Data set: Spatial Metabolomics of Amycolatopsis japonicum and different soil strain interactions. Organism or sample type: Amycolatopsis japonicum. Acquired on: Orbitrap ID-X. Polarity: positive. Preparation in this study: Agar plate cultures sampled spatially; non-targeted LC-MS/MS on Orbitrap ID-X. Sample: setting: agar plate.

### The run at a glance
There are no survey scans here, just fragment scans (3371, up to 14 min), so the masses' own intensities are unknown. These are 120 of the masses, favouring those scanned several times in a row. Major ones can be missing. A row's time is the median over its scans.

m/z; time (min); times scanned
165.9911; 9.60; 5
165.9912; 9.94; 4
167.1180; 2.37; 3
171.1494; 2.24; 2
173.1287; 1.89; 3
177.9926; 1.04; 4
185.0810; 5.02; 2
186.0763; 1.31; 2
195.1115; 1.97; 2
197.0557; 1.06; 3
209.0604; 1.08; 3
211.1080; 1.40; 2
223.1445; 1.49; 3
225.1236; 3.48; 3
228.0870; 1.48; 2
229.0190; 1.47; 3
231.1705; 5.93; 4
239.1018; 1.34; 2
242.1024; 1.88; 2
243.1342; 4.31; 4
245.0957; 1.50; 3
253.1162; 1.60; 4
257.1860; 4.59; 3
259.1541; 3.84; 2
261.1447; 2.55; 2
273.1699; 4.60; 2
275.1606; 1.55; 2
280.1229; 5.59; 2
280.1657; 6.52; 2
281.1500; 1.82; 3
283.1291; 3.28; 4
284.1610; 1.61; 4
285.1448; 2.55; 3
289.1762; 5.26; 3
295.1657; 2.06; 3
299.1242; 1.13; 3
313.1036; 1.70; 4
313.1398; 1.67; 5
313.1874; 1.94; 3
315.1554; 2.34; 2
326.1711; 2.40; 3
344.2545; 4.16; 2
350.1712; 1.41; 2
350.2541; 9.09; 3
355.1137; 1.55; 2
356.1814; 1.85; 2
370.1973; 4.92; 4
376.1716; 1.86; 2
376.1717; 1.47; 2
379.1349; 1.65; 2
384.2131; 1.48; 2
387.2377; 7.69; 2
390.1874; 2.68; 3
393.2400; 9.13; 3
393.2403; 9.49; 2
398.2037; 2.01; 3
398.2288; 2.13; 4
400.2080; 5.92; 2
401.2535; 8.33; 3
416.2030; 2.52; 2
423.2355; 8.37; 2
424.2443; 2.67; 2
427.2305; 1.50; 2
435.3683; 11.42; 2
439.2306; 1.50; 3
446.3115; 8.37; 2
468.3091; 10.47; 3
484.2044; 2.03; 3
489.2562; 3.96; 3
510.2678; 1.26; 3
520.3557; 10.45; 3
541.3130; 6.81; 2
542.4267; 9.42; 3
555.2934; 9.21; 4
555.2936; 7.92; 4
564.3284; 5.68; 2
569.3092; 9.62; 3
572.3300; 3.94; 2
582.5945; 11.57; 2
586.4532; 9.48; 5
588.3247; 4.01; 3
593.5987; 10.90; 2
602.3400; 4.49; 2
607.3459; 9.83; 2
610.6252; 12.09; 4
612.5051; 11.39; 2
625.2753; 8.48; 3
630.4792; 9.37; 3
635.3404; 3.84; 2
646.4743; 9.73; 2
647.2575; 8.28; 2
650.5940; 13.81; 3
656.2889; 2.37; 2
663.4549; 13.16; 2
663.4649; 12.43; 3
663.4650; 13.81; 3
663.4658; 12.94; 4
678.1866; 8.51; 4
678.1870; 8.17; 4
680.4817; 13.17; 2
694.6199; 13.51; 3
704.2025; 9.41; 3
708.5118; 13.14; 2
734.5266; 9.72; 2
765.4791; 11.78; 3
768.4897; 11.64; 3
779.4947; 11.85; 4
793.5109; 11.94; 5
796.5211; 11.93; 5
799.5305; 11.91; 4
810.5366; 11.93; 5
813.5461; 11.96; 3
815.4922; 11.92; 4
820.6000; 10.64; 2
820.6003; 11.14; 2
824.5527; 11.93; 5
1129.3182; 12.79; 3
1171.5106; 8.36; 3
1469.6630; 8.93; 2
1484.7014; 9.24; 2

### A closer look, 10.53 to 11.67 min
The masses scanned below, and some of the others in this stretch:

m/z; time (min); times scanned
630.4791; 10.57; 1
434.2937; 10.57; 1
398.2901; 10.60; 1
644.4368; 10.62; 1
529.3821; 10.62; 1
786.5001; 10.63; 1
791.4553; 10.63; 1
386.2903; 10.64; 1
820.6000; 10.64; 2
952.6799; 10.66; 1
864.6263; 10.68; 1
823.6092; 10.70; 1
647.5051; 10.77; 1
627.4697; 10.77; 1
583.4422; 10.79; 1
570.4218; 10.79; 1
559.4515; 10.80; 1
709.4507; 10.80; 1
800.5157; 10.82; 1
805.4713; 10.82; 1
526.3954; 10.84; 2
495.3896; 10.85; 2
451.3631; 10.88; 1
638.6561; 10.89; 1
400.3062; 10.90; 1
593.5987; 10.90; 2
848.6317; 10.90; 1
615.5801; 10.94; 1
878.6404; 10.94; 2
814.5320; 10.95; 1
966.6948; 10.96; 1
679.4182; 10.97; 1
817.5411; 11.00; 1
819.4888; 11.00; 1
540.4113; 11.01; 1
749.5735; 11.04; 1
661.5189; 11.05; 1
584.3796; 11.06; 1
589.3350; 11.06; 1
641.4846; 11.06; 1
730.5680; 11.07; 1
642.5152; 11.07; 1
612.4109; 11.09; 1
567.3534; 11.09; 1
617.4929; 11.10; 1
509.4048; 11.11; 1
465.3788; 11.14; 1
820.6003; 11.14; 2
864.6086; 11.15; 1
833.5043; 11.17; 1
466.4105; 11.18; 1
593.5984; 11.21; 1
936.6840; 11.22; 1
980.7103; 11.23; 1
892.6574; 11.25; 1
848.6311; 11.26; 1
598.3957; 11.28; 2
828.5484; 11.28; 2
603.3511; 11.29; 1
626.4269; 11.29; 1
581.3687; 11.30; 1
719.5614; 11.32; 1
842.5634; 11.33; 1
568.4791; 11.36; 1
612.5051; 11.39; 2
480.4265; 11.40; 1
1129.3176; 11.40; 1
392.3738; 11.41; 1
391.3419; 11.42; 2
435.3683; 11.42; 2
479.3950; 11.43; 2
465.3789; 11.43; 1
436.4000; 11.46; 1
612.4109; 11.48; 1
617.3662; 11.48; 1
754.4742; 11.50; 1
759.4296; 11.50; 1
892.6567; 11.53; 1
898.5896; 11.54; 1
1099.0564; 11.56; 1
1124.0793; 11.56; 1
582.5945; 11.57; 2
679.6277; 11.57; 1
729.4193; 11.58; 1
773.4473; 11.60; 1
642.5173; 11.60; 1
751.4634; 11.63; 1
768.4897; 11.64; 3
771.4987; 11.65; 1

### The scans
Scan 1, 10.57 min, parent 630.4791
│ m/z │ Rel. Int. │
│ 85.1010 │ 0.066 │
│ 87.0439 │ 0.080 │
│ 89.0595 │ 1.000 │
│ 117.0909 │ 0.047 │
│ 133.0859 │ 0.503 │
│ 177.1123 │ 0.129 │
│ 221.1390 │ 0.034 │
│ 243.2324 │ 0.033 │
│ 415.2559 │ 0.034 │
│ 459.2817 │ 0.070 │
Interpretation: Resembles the [M+NH4]+ spectrum of Polidocanol (CCCCCCCCCCCCOCCOCCOCCOCCOCCOCCOCCOCCOCCO, m/z 600.4681); the precursor differs by +CH2O. 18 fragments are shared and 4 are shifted. Ion C31H68NO11+, neutral C31H64O11. The scaffold is a hypothesis.
Assigned peaks: 85.1010 C6H13+; 87.0439 C4H7O2+; 89.0595 C4H9O2+; 117.0909 C6H13O2+; 133.0859 C6H13O3+; 177.1123 C8H17O4+; 221.1390 C10H21O5+; 243.2324 C15H31O2+

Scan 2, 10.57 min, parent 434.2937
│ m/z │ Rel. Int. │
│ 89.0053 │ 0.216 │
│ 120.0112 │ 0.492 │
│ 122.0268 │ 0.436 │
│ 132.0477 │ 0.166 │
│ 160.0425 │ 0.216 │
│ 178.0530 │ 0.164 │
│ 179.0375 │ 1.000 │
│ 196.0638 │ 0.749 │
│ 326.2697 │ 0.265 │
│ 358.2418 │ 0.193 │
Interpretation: Ion C22H44NO5S+, likely [M+H]+ of C22H43NO5S; structure open.
Assigned peaks: 89.0053 C3H5OS+; 120.0112 C3H6NO2S+; 122.0268 C3H8NO2S+; 132.0477 C5H10NOS+; 160.0425 C6H10NO2S+; 178.0530 C6H12NO3S+; 179.0375 C6H11O4S+; 196.0638 C6H14NO4S+; 326.2697 C19H36NO3+; 358.2418 C19H36NO3S+ (loss of C3H8O2)
Possible structures for C22H43NO5S [M+H]+ (probability): CCCCCCCCCCCCCCCC(=O)NC(CSCC(O)CO)C(=O)O, p=0.50; CCCCCCCCCCCCCCCC(=O)NC(CSC(CO)CO)C(=O)O, p=0.09; other, p=0.41

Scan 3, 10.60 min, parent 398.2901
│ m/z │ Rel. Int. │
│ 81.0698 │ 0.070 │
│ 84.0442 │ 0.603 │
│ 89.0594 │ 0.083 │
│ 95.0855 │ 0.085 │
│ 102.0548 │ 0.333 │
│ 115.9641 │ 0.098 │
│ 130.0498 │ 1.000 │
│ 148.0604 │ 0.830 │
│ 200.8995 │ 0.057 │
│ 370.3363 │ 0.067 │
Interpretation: Tentatively the lipid FA 17:1 amide of glutamic acid (C22H39NO5, [M+H]+).
Assigned peaks: 81.0698 C6H9+; 84.0442 C4H6NO+; 95.0855 C7H11+; 102.0548 C4H8NO2+; 130.0498 C5H8NO3+; 148.0604 C5H10NO4+

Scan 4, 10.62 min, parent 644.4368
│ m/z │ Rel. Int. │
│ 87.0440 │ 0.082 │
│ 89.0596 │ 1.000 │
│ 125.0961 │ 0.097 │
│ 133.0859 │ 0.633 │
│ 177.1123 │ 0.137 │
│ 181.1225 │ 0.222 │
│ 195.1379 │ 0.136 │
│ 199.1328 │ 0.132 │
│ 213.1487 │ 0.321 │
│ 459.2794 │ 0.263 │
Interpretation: Ion C34H62NO10+, likely [M+NH4]+ of C34H58O10; structure open.
Assigned peaks: 87.0440 C4H7O2+; 125.0961 C8H13O+; 181.1225 C11H17O2+; 195.1379 C12H19O2+; 199.1328 C11H19O3+; 213.1487 C12H21O3+

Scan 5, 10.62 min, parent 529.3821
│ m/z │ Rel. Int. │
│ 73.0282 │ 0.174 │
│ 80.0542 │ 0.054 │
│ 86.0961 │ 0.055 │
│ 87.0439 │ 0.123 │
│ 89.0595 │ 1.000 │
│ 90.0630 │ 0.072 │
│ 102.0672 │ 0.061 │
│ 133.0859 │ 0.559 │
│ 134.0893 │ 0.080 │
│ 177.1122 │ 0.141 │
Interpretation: By mass alone: 133.0859 C6H13O3+, 89.0595 C4H9O2+, 87.0439 C4H7O2+, 86.0961 C5H12N+, 73.0282 C3H5O2+. Possible markers: 133.0859 (polyethylene glycol unit), 89.0595 (polyethylene glycol unit).

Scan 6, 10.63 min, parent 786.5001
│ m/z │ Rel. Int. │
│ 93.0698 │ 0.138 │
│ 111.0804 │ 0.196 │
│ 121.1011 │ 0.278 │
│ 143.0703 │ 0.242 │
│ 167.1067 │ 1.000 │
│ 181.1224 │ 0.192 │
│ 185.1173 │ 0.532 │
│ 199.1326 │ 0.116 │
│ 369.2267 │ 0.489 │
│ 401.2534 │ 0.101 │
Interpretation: [M+NH4]+ of C41H68O13; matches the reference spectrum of CCC(O)CC1CCC(C(C)C(=O)OC(C)CC2CCC(C(C)C(=O)OC(C)CC3CCC(C(C)C(=O)OC(C)CC4CCC(C(C)C(=O)O)O4)O3)O2)O1.
Assigned peaks: 93.0698 C7H9+; 111.0804 C7H11O+; 121.1011 C9H13+; 143.0703 C7H11O3+; 167.1067 C10H15O2+; 181.1224 C11H17O2+; 185.1173 C10H17O3+; 199.1326 C11H19O3+; 369.2267 C20H33O6+; 401.2534 C21H37O7+

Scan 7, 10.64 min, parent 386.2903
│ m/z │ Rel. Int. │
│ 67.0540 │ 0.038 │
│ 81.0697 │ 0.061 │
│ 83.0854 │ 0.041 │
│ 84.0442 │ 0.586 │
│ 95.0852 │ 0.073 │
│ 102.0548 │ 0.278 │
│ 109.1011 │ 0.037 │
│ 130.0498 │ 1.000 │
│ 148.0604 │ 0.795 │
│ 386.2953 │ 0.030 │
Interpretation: Level 2: C21H39NO5 | [M+H]+ | CCCCCCCCCCCCCCCC(=O)NC(CCC(=O)O)C(=O)O The spectrum does not place double bonds or branches.
Assigned peaks: 81.0697 C6H9+; 83.0854 C6H11+; 84.0442 C4H6NO+; 95.0852 C7H11+; 102.0548 C4H8NO2+; 109.1011 C8H13+; 130.0498 C5H8NO3+; 148.0604 C5H10NO4+

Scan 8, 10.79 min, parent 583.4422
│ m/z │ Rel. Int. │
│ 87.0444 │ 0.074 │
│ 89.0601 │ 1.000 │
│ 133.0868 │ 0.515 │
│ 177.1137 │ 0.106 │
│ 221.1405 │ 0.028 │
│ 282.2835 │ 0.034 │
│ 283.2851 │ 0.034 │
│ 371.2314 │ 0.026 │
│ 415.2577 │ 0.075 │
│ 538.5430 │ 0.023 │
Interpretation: Best ion formula, uncertain: C30H63O10+. Another ion of the same compound would help confirm this.
Assigned peaks: 87.0444 C4H7O2+; 89.0601 C4H9O2+; 133.0868 C6H13O3+

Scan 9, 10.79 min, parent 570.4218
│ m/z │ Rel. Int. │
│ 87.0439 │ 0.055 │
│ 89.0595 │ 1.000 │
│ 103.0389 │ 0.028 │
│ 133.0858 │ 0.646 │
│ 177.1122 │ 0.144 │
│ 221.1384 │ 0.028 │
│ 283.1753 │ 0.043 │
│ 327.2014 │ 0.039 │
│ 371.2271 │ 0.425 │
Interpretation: Ion C28H60NO10+, likely [M+NH4]+ of C28H56O10; structure open.
Assigned peaks: 87.0439 C4H7O2+; 89.0595 C4H9O2+; 133.0858 C6H13O3+; 177.1122 C8H17O4+; 283.1753 C12H27O7+; 371.2271 C16H35O9+

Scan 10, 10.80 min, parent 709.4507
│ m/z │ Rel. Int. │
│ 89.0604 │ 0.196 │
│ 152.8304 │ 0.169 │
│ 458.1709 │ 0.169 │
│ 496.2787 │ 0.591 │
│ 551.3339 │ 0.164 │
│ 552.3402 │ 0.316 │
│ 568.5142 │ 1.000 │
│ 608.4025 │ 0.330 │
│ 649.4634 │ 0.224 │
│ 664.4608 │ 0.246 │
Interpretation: Best ion formula, uncertain: C34H70KO12+. Another ion of the same compound would help confirm this.

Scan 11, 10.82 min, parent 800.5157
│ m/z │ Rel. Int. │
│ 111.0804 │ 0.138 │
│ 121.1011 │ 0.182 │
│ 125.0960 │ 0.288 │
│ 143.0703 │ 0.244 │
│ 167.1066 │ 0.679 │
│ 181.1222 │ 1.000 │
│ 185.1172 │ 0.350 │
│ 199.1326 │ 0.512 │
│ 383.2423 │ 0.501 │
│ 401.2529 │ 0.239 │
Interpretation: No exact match. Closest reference: Dinactin, CCC1CC2CCC(O2)C(C)C(=O)OC(C)CC2CCC(O2)C(C)C(=O)OC(CC)CC2CCC(O2)C(C)C(=O)OC(C)CC2CCC(O2)C(C)C(=O)O1 ([M+NH4]+ 782.5049), shifted by +18.0106 (+H2O). 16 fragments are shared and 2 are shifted. That gives C42H74NO13+. The scaffold is a hypothesis.
Assigned peaks: 111.0804 C7H11O+; 121.1011 C9H13+; 125.0960 C8H13O+; 143.0703 C7H11O3+; 167.1066 C10H15O2+; 181.1222 C11H17O2+; 185.1172 C10H17O3+; 199.1326 C11H19O3+; 383.2423 C21H35O6+; 401.2529 C21H37O7+

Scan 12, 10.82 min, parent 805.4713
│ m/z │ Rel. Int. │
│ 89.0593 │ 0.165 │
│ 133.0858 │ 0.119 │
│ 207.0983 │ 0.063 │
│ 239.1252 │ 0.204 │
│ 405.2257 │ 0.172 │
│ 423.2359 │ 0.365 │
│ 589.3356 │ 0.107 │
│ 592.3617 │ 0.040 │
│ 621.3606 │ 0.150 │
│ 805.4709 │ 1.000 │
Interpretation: Ion C42H70NaO13+, likely [M+Na]+ of C42H70O13; structure open.
Assigned peaks: 89.0593 C4H9O2+; 133.0858 C6H13O3+; 207.0983 C10H16NaO3+; 239.1252 C11H20NaO4+; 592.3617 C33H52O9+•; 805.4709 precursor
Possible structures for C42H70O13 [M+Na]+ (probability): CCC(O)CC1CCC(C(C)C(=O)OC(C)CC2CCC(C(C)C(=O)OC(CC)CC3CCC(C(C)C(=O)OC(C)CC4CCC(C(C)C(=O)O)O4)O3)O2)O1, p=0.19; CCC(O)CC1CCC(C(C)C(=O)OC(C)CC2CCC(C(C)C(=O)OC(C)CC3CCC(C(C)C(=O)OC(C)CC4CCC(C(C)C(=O)OC)O4)O3)O2)O1 (in silico), p=0.07; CCC(O)CC1CCC(C(C)C(=O)OC(C)CC2CCC(C(C)C(=O)OC(C)CC3CCC(C(C)C(=O)OC(CC)CC4CCC(C(C)C(=O)O)O4)O3)O2)O1 (in silico), p=0.05; CCC(CC1CCC(C(C)C(=O)OC(C)CC2CCC(C(C)C(=O)OC(CC)CC3CCC(C(C)C(=O)O)O3)O2)O1)OC(=O)C(C)C1CCC(CC(C)O)O1 (in silico), p=0.03; other, p=0.66

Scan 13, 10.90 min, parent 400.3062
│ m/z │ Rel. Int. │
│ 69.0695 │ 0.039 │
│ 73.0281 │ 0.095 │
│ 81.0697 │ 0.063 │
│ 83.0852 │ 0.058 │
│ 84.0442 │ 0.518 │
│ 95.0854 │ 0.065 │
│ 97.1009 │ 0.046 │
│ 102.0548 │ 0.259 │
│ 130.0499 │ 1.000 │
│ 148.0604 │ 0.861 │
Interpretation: [M+H]+ of C22H41NO5; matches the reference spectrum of CCCCCCCCCCCCCCCCC(=O)NC(CCC(=O)O)C(=O)O. Branching and double-bond position are not determined by this spectrum.
Assigned peaks: 81.0697 C6H9+; 83.0852 C6H11+; 84.0442 C4H6NO+; 95.0854 C7H11+; 97.1009 C7H13+; 102.0548 C4H8NO2+; 130.0499 C5H8NO3+; 148.0604 C5H10NO4+

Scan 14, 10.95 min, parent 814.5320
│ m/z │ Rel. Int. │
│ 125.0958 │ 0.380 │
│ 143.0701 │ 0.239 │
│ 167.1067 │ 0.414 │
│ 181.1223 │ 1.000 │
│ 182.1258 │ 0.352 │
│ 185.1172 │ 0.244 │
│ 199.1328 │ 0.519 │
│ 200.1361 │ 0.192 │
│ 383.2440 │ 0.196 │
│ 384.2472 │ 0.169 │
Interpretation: Tentatively CCC(O)CC1CCC(C(C)C(=O)OC(CC)CC2CCC(C(C)C(=O)OC(C)CC3CCC(C(C)C(=O)OC(CC)CC4CCC(C(C)C(=O)O)O4)O3)O2)O1 or a related isomer (C43H72O13, [M+NH4]+).
Assigned peaks: 125.0958 C8H13O+; 143.0701 C7H11O3+; 167.1067 C10H15O2+; 181.1223 C11H17O2+; 185.1172 C10H17O3+; 199.1328 C11H19O3+; 383.2440 C21H35O6+

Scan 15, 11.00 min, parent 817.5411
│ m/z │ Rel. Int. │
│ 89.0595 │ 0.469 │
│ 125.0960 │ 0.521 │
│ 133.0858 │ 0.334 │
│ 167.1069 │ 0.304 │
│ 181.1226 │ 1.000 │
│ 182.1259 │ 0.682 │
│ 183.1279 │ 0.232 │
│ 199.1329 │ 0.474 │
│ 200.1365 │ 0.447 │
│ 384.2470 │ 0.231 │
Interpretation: Best ion formula, uncertain: C42H77N2O13+. Another ion of the same compound would help confirm this.
Assigned peaks: 89.0595 C4H9O2+; 125.0960 C8H13O+; 133.0858 C6H13O3+; 167.1069 C10H15O2+; 181.1226 C11H17O2+; 199.1329 C11H19O3+

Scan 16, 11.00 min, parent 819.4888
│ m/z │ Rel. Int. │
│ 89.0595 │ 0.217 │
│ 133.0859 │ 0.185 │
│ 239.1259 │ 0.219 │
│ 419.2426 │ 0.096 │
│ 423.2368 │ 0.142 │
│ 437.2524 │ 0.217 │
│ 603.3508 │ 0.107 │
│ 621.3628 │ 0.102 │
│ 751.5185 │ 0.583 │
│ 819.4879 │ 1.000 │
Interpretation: Elutes with scan 14, and together they fit one molecule, C43H72O13, as [M+NH4]+ there and [M+Na]+ here. The ion is then C43H72NaO13+.
Assigned peaks: 89.0595 C4H9O2+; 133.0859 C6H13O3+; 239.1259 C11H20NaO4+; 419.2426 C24H35O6+; 423.2368 C23H35O7+; 819.4879 precursor
Possible structures for C43H72O13 [M+Na]+ (probability): CCC(O)CC1CCC(C(C)C(=O)OC(C)CC2CCC(C(C)C(=O)OC(CC)CC3CCC(C(C)C(=O)OC(CC)CC4CCC(C(C)C(=O)O)O4)O3)O2)O1 (in silico), p=0.05; CCC(O)CC1CCC(C(C)C(=O)OC(C)CC2CCC(C(C)C(=O)OC(CC)CC3CCC(C(C)C(=O)OC(C)CC4CCC(C(C)C(=O)OC)O4)O3)O2)O1 (in silico), p=0.04; CCC(O)CC1CCC(C(C)C(=O)OC(CC)CC2CCC(C(C)C(=O)OC(C)CC3CCC(C(C)C(=O)OC(CC)CC4CCC(C(C)C(=O)O)O4)O3)O2)O1, p=0.03; CCOC(=O)C(C)C1CCC(CC(C)OC(=O)C(C)C2CCC(CC(C)OC(=O)C(C)C3CCC(CC(C)OC(=O)C(C)C4CCC(CC(O)CC)O4)O3)O2)O1 (in silico), p=0.03; other, p=0.85

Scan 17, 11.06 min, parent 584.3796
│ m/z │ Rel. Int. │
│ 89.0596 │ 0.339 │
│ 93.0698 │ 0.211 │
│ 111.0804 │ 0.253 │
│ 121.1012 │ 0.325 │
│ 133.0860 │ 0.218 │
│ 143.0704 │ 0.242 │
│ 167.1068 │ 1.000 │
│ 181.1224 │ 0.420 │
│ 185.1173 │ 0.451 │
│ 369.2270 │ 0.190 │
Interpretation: Ion formula C31H54NO9+; adduct and structure open.
Assigned peaks: 93.0698 C7H9+; 111.0804 C7H11O+; 121.1012 C9H13+; 143.0704 C7H11O3+; 167.1068 C10H15O2+; 181.1224 C11H17O2+; 185.1173 C10H17O3+; 369.2270 C20H33O6+

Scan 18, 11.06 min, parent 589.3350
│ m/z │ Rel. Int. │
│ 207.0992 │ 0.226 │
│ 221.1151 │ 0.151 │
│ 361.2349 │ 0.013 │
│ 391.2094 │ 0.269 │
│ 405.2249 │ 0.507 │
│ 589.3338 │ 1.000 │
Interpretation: Likely CCC1CC2CCC(O2)C(C)C(=O)OC(C)CC2CCC(O2)C(C)C(=O)OC(C)CC2CCC(O2)C(C)C(=O)O1 (C31H50O9, [M+Na]+). Likely class: Macrolides and analogues.
Assigned peaks: 207.0992 C10H16NaO3+; 221.1151 C11H18NaO3+; 391.2094 C20H32NaO6+; 405.2249 C21H34NaO6+; 589.3338 precursor
Possible structures for C31H50O9 [M+Na]+ (probability): CCC1CC2CCC(O2)C(C)C(=O)OC(C)CC2CCC(O2)C(C)C(=O)OC(C)CC2CCC(O2)C(C)C(=O)O1, p=0.82; other, p=0.18

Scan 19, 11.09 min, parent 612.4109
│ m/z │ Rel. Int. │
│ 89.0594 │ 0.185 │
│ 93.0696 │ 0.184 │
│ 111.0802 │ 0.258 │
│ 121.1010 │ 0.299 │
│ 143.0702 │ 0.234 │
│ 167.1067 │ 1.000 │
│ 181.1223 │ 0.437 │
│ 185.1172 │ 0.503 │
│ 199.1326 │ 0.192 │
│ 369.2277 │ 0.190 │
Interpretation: Ion C33H58NO9+, likely [M+NH4]+ of C33H54O9; structure open.
Assigned peaks: 93.0696 C7H9+; 111.0802 C7H11O+; 121.1010 C9H13+; 143.0702 C7H11O3+; 167.1067 C10H15O2+; 181.1223 C11H17O2+; 185.1172 C10H17O3+; 199.1326 C11H19O3+; 369.2277 C20H33O6+

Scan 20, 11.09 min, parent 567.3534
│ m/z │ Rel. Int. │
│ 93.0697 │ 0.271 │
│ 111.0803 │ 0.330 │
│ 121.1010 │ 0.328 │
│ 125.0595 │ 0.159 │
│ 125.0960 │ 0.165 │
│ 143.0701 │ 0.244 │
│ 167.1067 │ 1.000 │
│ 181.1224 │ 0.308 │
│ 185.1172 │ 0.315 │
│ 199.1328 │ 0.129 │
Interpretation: Appears at about the same time as scan 18, and the two masses fit one molecule, C31H50O9, as [M+Na]+ there and [M+H]+ here. Likely CCC1CC2CCC(O2)C(C)C(=O)OC(C)CC2CCC(O2)C(C)C(=O)OC(C)CC2CCC(O2)C(C)C(=O)O1 (C31H50O9, [M+H]+).
Assigned peaks: 93.0697 C7H9+; 111.0803 C7H11O+; 121.1010 C9H13+; 125.0595 C7H9O2+; 125.0960 C8H13O+; 143.0701 C7H11O3+; 167.1067 C10H15O2+; 181.1224 C11H17O2+; 185.1172 C10H17O3+; 199.1328 C11H19O3+
Possible structures (probability): CCC1CC2CCC(O2)C(C)C(=O)OC(C)CC2CCC(O2)C(C)C(=O)OC(C)CC2CCC(O2)C(C)C(=O)O1 as [M+H]+, p=0.70; CCC(O)CC1CCC(C(C)C(=O)OC(C)CC2CCC(C(C)C(=O)OC(C)CC3CCC(C(C)C(=O)O)O3)O2)O1 as [M+H-H2O]+, p=0.03; other, p=0.27

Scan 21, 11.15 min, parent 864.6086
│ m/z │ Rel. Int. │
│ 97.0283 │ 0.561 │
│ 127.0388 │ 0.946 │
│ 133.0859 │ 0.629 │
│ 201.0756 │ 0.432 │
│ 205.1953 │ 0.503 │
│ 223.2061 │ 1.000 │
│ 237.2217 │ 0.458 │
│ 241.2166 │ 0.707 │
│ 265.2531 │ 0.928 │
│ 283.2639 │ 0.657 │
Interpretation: By mass alone: 133.0859 C6H13O3+, 127.0388 C6H7O3+, 97.0283 C5H5O2+. Possible markers: 133.0859 (polyethylene glycol unit).

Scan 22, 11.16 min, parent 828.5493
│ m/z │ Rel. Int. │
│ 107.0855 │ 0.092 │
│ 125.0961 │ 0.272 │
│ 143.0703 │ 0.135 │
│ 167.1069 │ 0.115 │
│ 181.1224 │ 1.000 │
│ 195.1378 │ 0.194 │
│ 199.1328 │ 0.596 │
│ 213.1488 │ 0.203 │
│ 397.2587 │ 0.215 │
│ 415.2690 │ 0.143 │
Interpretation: Ion C44H78NO13+, likely [M+NH4]+ of C44H74O13; structure open.
Assigned peaks: 107.0855 C8H11+; 125.0961 C8H13O+; 143.0703 C7H11O3+; 167.1069 C10H15O2+; 181.1224 C11H17O2+; 195.1378 C12H19O2+; 199.1328 C11H19O3+; 213.1488 C12H21O3+; 397.2587 C22H37O6+; 415.2690 C22H39O7+

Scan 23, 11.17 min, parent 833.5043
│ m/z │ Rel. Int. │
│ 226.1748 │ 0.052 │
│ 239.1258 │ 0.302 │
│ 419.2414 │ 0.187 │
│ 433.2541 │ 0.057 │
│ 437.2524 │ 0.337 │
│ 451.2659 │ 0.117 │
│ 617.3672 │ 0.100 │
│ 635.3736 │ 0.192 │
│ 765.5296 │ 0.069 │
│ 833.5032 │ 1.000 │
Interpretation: Ion C44H74NaO13+, likely [M+Na]+ of C44H74O13; structure open. Likely class: Carboxylic acids and derivatives. Another ion of the same compound would help confirm this.
Assigned peaks: 239.1258 C11H20NaO4+; 433.2541 C23H38NaO6+; 451.2659 C23H40NaO7+; 635.3736 C33H56NaO10+; 833.5032 precursor

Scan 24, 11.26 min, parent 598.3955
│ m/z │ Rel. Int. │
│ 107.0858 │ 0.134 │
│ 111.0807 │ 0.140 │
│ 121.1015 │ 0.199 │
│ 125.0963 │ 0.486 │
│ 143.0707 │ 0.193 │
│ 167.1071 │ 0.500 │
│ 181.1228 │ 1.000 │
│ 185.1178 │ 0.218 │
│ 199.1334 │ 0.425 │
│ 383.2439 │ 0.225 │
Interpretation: Likely ADC toxin 1, CCC1CC2CCC(O2)C(C)C(=O)OC(CC)CC2CCC(O2)C(C)C(=O)OC(C)CC2CCC(O2)C(C)C(=O)O1 (C32H52O9, [M+NH4]+).
Assigned peaks: 107.0858 C8H11+; 111.0807 C7H11O+; 121.1015 C9H13+; 125.0963 C8H13O+; 143.0707 C7H11O3+; 167.1071 C10H15O2+; 181.1228 C11H17O2+; 185.1178 C10H17O3+; 199.1334 C11H19O3+; 383.2439 C21H35O6+
Possible structures for C32H52O9 [M+NH4]+ (probability): ADC toxin 1, CCC1CC2CCC(O2)C(C)C(=O)OC(CC)CC2CCC(O2)C(C)C(=O)OC(C)CC2CCC(O2)C(C)C(=O)O1, p=0.76; other, p=0.24

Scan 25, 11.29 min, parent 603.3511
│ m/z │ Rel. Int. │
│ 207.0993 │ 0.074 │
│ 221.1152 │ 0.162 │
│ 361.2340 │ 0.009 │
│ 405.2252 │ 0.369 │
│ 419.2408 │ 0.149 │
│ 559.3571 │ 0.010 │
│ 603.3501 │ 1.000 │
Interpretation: Appears at about the same time as scan 24, and together they fit one molecule, C32H52O9, as [M+NH4]+ there and [M+Na]+ here. Level 3: C32H52O9 | [M+Na]+ | ADC toxin 1 or isomer | CC1C(=O)OC(CC)CC2CCC(O2)C(C)C(=O)OC(CC)CC2CCC(O2)C(C)C(=O)OC(C)CC2CCC1O2.
Assigned peaks: 207.0993 C10H16NaO3+; 221.1152 C11H18NaO3+; 361.2340 C20H34NaO4+; 405.2252 C21H34NaO6+; 419.2408 C22H36NaO6+; 603.3501 precursor

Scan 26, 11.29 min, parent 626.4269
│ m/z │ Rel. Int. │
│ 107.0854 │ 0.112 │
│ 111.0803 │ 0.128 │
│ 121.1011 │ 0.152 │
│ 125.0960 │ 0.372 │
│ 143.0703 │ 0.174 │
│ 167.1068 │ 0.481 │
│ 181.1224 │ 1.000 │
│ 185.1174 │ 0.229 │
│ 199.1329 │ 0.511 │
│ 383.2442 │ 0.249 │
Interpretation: Tentative formulas, best first: C34H60NO9+, score 0.72. If C34H60NO9+: assigned product ions: 199.1329 C11H19O3+, 185.1174 C10H17O3+, 181.1224 C11H17O2+, 167.1068 C10H15O2+, 143.0703 C7H11O3+, 125.0960 C8H13O+, 121.1011 C9H13+, 111.0803 C7H11O+, 107.0854 C8H11+.

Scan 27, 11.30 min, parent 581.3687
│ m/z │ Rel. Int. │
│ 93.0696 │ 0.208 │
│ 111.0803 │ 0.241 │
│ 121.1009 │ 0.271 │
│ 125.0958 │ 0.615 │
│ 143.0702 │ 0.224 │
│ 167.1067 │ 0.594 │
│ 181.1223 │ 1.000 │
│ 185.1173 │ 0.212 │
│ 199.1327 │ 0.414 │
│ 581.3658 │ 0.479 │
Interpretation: Comes out with scan 24, and the two masses fit one molecule, C32H52O9, as [M+NH4]+ there and [M+H]+ here. The ion is then C32H53O9+.
Assigned peaks: 93.0696 C7H9+; 111.0803 C7H11O+; 121.1009 C9H13+; 125.0958 C8H13O+; 143.0702 C7H11O3+; 167.1067 C10H15O2+; 181.1223 C11H17O2+; 185.1173 C10H17O3+; 199.1327 C11H19O3+; 581.3658 precursor

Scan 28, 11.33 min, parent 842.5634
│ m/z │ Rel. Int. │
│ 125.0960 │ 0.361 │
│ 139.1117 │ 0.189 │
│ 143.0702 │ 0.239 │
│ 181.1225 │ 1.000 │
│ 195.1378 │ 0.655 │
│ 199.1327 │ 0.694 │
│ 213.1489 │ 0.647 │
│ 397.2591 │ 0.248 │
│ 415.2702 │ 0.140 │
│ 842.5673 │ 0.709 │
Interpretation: By mass alone: 143.0702 C7H11O3+, 139.1117 C9H15O+, 125.0960 C8H13O+.

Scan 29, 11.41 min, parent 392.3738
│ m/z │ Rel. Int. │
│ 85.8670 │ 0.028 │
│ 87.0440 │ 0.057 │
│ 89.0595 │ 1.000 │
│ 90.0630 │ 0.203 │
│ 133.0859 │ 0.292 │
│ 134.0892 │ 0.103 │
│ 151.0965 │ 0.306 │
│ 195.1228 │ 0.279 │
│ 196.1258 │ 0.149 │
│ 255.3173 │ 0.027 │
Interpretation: Ion C22H50NO4+, likely [M+NH4]+ of C22H46O4; structure open. Likely class: Organooxygen compounds.
Assigned peaks: 87.0440 C4H7O2+; 151.0965 C6H15O4+
Possible structures for C22H46O4 [M+NH4]+ (probability): 2-[2-(2-hexadecoxyethoxy)ethoxy]ethanol, CCCCCCCCCCCCCCCCOCCOCCOCCO, p=0.50; other, p=0.50

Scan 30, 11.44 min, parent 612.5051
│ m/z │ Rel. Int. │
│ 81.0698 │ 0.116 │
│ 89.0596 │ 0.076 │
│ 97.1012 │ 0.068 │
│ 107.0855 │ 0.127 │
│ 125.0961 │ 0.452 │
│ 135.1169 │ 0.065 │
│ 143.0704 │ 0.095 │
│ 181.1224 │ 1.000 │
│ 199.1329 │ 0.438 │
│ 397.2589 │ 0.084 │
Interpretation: Ion C32H70NO9+, likely [M+NH4]+ of C32H66O9; structure open. A better scan would help confirm this.
Assigned peaks: 81.0698 C6H9+; 97.1012 C7H13+; 107.0855 C8H11+; 125.0961 C8H13O+; 135.1169 C10H15+; 143.0704 C7H11O3+; 181.1224 C11H17O2+; 199.1329 C11H19O3+
Possible structures for C32H66O9 [M+NH4]+ (probability): CCCCCCCCCCCCCCCCOCCOCCOCCOCCOCCOCCOCCOCCO, p=0.39; other, p=0.61

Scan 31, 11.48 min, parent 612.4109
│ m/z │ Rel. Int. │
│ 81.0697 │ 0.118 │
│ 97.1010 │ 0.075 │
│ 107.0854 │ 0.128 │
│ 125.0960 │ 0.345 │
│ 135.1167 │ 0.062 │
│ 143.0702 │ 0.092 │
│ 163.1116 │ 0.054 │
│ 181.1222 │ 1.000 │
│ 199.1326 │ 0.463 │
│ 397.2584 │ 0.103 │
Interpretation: Ion C33H58NO9+, likely [M+NH4]+ of C33H54O9; structure open.
Assigned peaks: 81.0697 C6H9+; 97.1010 C7H13+; 107.0854 C8H11+; 125.0960 C8H13O+; 135.1167 C10H15+; 143.0702 C7H11O3+; 163.1116 C11H15O+; 181.1222 C11H17O2+; 199.1326 C11H19O3+; 397.2584 C22H37O6+

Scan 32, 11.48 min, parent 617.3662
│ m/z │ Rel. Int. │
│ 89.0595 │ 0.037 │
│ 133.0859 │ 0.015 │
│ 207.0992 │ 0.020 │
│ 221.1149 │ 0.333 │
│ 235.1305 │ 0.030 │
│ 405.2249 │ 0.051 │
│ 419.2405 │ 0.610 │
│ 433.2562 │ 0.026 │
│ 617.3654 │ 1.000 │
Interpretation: Appears at about the same time as scan 31, and the two masses fit one molecule, C33H54O9, as [M+NH4]+ there and [M+Na]+ here. So this ion is probably C33H54NaO9+.
Assigned peaks: 221.1149 C11H18NaO3+; 235.1305 C12H20NaO3+; 405.2249 C21H34NaO6+; 419.2405 C22H36NaO6+; 433.2562 C23H38NaO6+; 617.3654 precursor

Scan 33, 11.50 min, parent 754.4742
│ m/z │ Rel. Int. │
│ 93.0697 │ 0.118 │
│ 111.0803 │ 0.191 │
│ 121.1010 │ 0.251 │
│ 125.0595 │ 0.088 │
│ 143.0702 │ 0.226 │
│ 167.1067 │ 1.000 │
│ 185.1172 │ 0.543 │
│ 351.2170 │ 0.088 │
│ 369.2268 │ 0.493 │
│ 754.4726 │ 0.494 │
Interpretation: Likely Nonactin, CC1CC2CCC(O2)C(C)C(=O)OC(C)CC2CCC(O2)C(C)C(=O)OC(C)CC2CCC(O2)C(C)C(=O)OC(C)CC2CCC(O2)C(C)C(=O)O1 (C40H64O12, [M+NH4]+).
Assigned peaks: 93.0697 C7H9+; 111.0803 C7H11O+; 121.1010 C9H13+; 125.0595 C7H9O2+; 143.0702 C7H11O3+; 167.1067 C10H15O2+; 185.1172 C10H17O3+; 351.2170 C20H31O5+; 369.2268 C20H33O6+; 754.4726 precursor
Possible structures for C40H64O12 [M+NH4]+ (probability): Nonactin, CC1CC2CCC(O2)C(C)C(=O)OC(C)CC2CCC(O2)C(C)C(=O)OC(C)CC2CCC(O2)C(C)C(=O)OC(C)CC2CCC(O2)C(C)C(=O)O1, p=0.77; other, p=0.23

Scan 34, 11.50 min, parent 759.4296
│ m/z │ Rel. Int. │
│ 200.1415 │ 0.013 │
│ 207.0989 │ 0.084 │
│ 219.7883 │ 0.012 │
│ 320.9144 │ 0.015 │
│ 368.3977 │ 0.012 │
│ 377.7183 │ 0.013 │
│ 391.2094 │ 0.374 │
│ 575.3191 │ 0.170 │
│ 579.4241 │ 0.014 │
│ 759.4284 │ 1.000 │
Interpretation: Appears at about the same time as scan 33, and together they fit one molecule, C40H64O12, as [M+NH4]+ there and [M+Na]+ here. So this ion is probably C40H64NaO12+.
Assigned peaks: 207.0989 C10H16NaO3+; 391.2094 C20H32NaO6+; 759.4284 precursor

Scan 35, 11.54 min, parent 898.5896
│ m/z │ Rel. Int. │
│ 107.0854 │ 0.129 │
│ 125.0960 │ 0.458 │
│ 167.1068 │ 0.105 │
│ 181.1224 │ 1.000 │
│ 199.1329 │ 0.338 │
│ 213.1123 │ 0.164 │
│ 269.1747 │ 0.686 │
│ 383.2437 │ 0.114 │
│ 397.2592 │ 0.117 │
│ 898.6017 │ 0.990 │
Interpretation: By mass alone: 167.1068 C10H15O2+, 125.0960 C8H13O+, 107.0854 C8H11+.

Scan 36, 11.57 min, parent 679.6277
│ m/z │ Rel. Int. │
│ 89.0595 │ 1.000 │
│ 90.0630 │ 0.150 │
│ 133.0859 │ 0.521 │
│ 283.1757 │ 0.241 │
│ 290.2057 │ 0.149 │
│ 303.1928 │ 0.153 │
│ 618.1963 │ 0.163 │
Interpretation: By mass alone: 133.0859 C6H13O3+, 89.0595 C4H9O2+. Possible markers: 133.0859 (polyethylene glycol unit), 89.0595 (polyethylene glycol unit).

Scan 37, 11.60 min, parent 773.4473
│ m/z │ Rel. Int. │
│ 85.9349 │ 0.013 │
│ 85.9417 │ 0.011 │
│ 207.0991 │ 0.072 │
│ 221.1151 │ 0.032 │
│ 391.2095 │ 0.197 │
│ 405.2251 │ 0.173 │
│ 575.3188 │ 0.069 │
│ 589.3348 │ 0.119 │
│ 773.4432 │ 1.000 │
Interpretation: [M+Na]+, C41H66O12, CCC1CC2CCC(O2)C(C)C(=O)OC(C)CC2CCC(O2)C(C)C(=O)OC(C)CC2CCC(O2)C(C)C(=O)OC(C)CC2CCC(O2)C(C)C(=O)O1, Monactin [level 2].
Assigned peaks: 207.0991 C10H16NaO3+; 221.1151 C11H18NaO3+; 391.2095 C20H32NaO6+; 405.2251 C21H34NaO6+; 773.4432 precursor

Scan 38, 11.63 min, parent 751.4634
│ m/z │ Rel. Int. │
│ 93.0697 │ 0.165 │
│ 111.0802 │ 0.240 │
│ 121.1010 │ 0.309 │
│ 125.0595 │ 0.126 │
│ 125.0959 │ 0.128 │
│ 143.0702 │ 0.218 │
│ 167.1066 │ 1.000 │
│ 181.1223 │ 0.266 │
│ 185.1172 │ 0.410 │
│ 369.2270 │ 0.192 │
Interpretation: Comes out with scan 37, and together they fit one molecule, C41H66O12, as [M+Na]+ there and [M+H]+ here. C41H66O12, seen as [M+H]+. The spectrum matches Monactin, C1CC2CC(C)OC(=O)C(C)C3CCC(CC(CC)OC(=O)C(C)C4CCC(CC(C)OC(=O)C(C)C5CCC(CC(C)OC(=O)C(C)C1O2)O5)O4)O3 (MSI level 2).
Assigned peaks: 93.0697 C7H9+; 111.0802 C7H11O+; 121.1010 C9H13+; 125.0595 C7H9O2+; 125.0959 C8H13O+; 143.0702 C7H11O3+; 167.1066 C10H15O2+; 181.1223 C11H17O2+; 185.1172 C10H17O3+; 369.2270 C20H33O6+

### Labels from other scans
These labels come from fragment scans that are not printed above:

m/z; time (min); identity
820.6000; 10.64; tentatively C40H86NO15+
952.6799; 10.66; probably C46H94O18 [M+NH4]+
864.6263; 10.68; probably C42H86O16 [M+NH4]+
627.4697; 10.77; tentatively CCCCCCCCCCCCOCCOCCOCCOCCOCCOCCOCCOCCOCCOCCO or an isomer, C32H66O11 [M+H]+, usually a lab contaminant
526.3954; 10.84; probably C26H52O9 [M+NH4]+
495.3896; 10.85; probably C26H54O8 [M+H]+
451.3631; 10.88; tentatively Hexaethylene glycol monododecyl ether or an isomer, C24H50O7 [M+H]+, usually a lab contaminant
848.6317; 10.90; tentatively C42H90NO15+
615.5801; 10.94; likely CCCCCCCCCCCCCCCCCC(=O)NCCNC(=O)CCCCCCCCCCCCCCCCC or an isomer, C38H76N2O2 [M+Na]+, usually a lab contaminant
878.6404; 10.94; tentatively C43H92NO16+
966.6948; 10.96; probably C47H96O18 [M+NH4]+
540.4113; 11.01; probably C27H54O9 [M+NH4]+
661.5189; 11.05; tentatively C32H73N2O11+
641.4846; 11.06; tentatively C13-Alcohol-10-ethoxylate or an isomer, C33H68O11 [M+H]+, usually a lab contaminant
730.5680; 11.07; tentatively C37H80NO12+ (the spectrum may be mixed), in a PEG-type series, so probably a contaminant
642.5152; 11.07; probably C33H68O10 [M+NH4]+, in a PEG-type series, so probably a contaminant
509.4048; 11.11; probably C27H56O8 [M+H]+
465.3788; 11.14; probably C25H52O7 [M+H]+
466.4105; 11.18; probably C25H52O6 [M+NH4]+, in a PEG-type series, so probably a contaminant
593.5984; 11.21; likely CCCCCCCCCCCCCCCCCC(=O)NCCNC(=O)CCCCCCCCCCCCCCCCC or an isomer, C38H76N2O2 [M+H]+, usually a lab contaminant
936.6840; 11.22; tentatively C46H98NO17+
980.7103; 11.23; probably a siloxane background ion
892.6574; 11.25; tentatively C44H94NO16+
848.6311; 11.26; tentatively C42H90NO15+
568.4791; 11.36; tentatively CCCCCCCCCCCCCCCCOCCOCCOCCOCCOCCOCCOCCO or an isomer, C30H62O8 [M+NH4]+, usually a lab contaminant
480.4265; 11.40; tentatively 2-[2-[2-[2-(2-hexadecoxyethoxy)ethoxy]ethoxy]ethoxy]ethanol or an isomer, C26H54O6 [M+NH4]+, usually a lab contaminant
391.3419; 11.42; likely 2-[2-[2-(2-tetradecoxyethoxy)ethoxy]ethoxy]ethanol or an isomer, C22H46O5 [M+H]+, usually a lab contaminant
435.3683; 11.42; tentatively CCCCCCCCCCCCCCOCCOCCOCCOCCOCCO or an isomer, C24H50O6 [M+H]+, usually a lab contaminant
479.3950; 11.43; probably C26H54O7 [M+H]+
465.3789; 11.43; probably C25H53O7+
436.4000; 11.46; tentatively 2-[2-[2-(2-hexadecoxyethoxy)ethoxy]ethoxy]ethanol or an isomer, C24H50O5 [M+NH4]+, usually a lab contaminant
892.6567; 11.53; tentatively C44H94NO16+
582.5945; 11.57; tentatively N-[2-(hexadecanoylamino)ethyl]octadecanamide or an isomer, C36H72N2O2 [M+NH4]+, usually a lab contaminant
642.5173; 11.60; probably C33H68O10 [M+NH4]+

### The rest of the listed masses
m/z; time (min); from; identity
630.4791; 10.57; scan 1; probably C31H64O11 [M+NH4]+, in a PEG-type series, so probably a contaminant
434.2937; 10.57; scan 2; probably C22H43NO5S [M+H]+
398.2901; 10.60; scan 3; tentatively FA 17:1 amide of glutamic acid, C22H39NO5 [M+H]+
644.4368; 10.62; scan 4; probably C34H58O10 [M+NH4]+
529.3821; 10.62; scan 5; unlabelled
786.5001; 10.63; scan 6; putatively CCC(O)CC1CCC(C(C)C(=O)OC(C)CC2CCC(C(C)C(=O)OC(C)CC3CCC(C(C)C(=O)OC(C)CC4CCC(C(C)C(=O)O)O4)O3)O2)O1, C41H68O13 [M+NH4]+
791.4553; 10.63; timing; probably [M+Na]+ of the molecule that gives 786.5001 (C41H68O13)
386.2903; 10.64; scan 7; putatively CCCCCCCCCCCCCCCC(=O)NC(CCC(=O)O)C(=O)O or an isomer, C21H39NO5 [M+H]+
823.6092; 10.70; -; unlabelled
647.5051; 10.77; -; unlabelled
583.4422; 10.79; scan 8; tentatively C30H63O10+
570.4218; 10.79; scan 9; probably C28H56O10 [M+NH4]+
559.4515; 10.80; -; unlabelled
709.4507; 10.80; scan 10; tentatively C34H70KO12+
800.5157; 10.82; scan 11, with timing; probably [M+NH4]+ of the molecule that gives 805.4713 (C42H70O13)
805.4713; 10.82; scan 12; probably C42H70O13 [M+Na]+
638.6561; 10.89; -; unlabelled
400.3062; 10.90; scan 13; putatively CCCCCCCCCCCCCCCCC(=O)NC(CCC(=O)O)C(=O)O or an isomer, C22H41NO5 [M+H]+
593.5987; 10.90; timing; probably [M+H]+ of the molecule that gives 615.5801 (C38H76N2O2), usually a lab contaminant
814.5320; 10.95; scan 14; tentatively CCC(O)CC1CCC(C(C)C(=O)OC(CC)CC2CCC(C(C)C(=O)OC(C)CC3CCC(C(C)C(=O)OC(CC)CC4CCC(C(C)C(=O)O)O4)O3)O2)O1 or an isomer, C43H72O13 [M+NH4]+
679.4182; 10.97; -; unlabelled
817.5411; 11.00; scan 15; tentatively C42H77N2O13+
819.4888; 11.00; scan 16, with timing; probably [M+Na]+ of the molecule that gives 814.5320 (C43H72O13)
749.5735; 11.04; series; probably a PEG-type polymer or detergent, in a series 44.026 Da apart in neutral mass
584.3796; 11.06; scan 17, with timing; probably [M+NH4]+ of the molecule that gives 567.3534 (C31H50O9)
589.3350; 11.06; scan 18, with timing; probably [M+Na]+ of the molecule that gives 567.3534 (C31H50O9)
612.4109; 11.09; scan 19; probably C33H54O9 [M+NH4]+
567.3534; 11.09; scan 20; likely CCC1CC2CCC(O2)C(C)C(=O)OC(C)CC2CCC(O2)C(C)C(=O)OC(C)CC2CCC(O2)C(C)C(=O)O1, C31H50O9 [M+H]+
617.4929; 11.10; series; probably a PEG-type polymer or detergent, in a series 44.026 Da apart in neutral mass
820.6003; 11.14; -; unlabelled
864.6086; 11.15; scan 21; unlabelled
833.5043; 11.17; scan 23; probably C44H74O13 [M+Na]+
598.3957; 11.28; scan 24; likely ADC toxin 1, C32H52O9 [M+NH4]+
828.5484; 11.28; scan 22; probably C44H74O13 [M+NH4]+
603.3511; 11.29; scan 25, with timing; probably [M+Na]+ of the molecule that gives 598.3957 (likely ADC toxin 1)
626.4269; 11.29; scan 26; unlabelled
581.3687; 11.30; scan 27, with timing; probably [M+H]+ of the molecule that gives 598.3957 (likely ADC toxin 1)
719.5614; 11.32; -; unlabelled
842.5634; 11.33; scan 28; unlabelled
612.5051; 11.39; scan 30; probably C32H66O9 [M+NH4]+, in a PEG-type series, so probably a contaminant
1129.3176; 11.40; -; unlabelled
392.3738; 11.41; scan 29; probably C22H46O4 [M+NH4]+, in a PEG-type series, so probably a contaminant
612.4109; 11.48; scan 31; probably C33H54O9 [M+NH4]+
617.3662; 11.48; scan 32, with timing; probably [M+Na]+ of the molecule that gives 612.4109 (C33H54O9)
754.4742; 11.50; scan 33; likely Nonactin, C40H64O12 [M+NH4]+
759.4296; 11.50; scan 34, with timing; probably [M+Na]+ of the molecule that gives 754.4742 (likely Nonactin)
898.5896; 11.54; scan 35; unlabelled
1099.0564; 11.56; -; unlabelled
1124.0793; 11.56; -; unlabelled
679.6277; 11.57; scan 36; unlabelled
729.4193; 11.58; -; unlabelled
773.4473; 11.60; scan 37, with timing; probably [M+Na]+ of the molecule that gives 751.4634 (putatively Monactin)
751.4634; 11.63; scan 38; putatively Monactin, C41H66O12 [M+H]+
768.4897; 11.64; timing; probably [M+NH4]+ of the molecule that gives 751.4634 (putatively Monactin)
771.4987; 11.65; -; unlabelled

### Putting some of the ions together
- At 10.63 min, 2 masses probably come from one molecule, putatively CCC(O)CC1CCC(C(C)C(=O)OC(C)CC2CCC(C(C)C(=O)OC(C)CC3CCC(C(C)C(=O)OC(C)CC4CCC(C(C)C(=O)O)O4)O3)O2)O1 (C41H68O13): 786.5001 [M+NH4]+ and 791.4553 [M+Na]+.
- At 10.82 min, 2 masses probably come from one molecule, C42H70O13: 805.4713 [M+Na]+ and 800.5157 [M+NH4]+.
- At 10.94 min, 2 masses probably come from one molecule, likely CCCCCCCCCCCCCCCCCC(=O)NCCNC(=O)CCCCCCCCCCCCCCCCC or an isomer (C38H76N2O2), usually a lab contaminant: 615.5801 [M+Na]+ and 593.5987 [M+H]+.
- At 10.95 min, 2 masses probably come from one molecule, tentatively CCC(O)CC1CCC(C(C)C(=O)OC(CC)CC2CCC(C(C)C(=O)OC(C)CC3CCC(C(C)C(=O)OC(CC)CC4CCC(C(C)C(=O)O)O4)O3)O2)O1 or an isomer (C43H72O13): 814.5320 [M+NH4]+ and 819.4888 [M+Na]+.
- At 11.09 min, 3 masses probably come from one molecule, likely CCC1CC2CCC(O2)C(C)C(=O)OC(C)CC2CCC(O2)C(C)C(=O)OC(C)CC2CCC(O2)C(C)C(=O)O1 (C31H50O9): 567.3534 [M+H]+, 589.3350 [M+Na]+ and 584.3796 [M+NH4]+.
- At 11.28 min, 3 masses probably come from one molecule, likely ADC toxin 1 (C32H52O9): 598.3957 [M+NH4]+, 581.3687 [M+H]+ and 603.3511 [M+Na]+.
- At 11.48 min, 2 masses probably come from one molecule, C33H54O9: 612.4109 [M+NH4]+ and 617.3662 [M+Na]+.
- At 11.50 min, 2 masses probably come from one molecule, likely Nonactin (C40H64O12): 754.4742 [M+NH4]+ and 759.4296 [M+Na]+.
- At 11.63 min, 3 masses probably come from one molecule, putatively Monactin (C41H66O12): 751.4634 [M+H]+, 773.4473 [M+Na]+ and 768.4897 [M+NH4]+.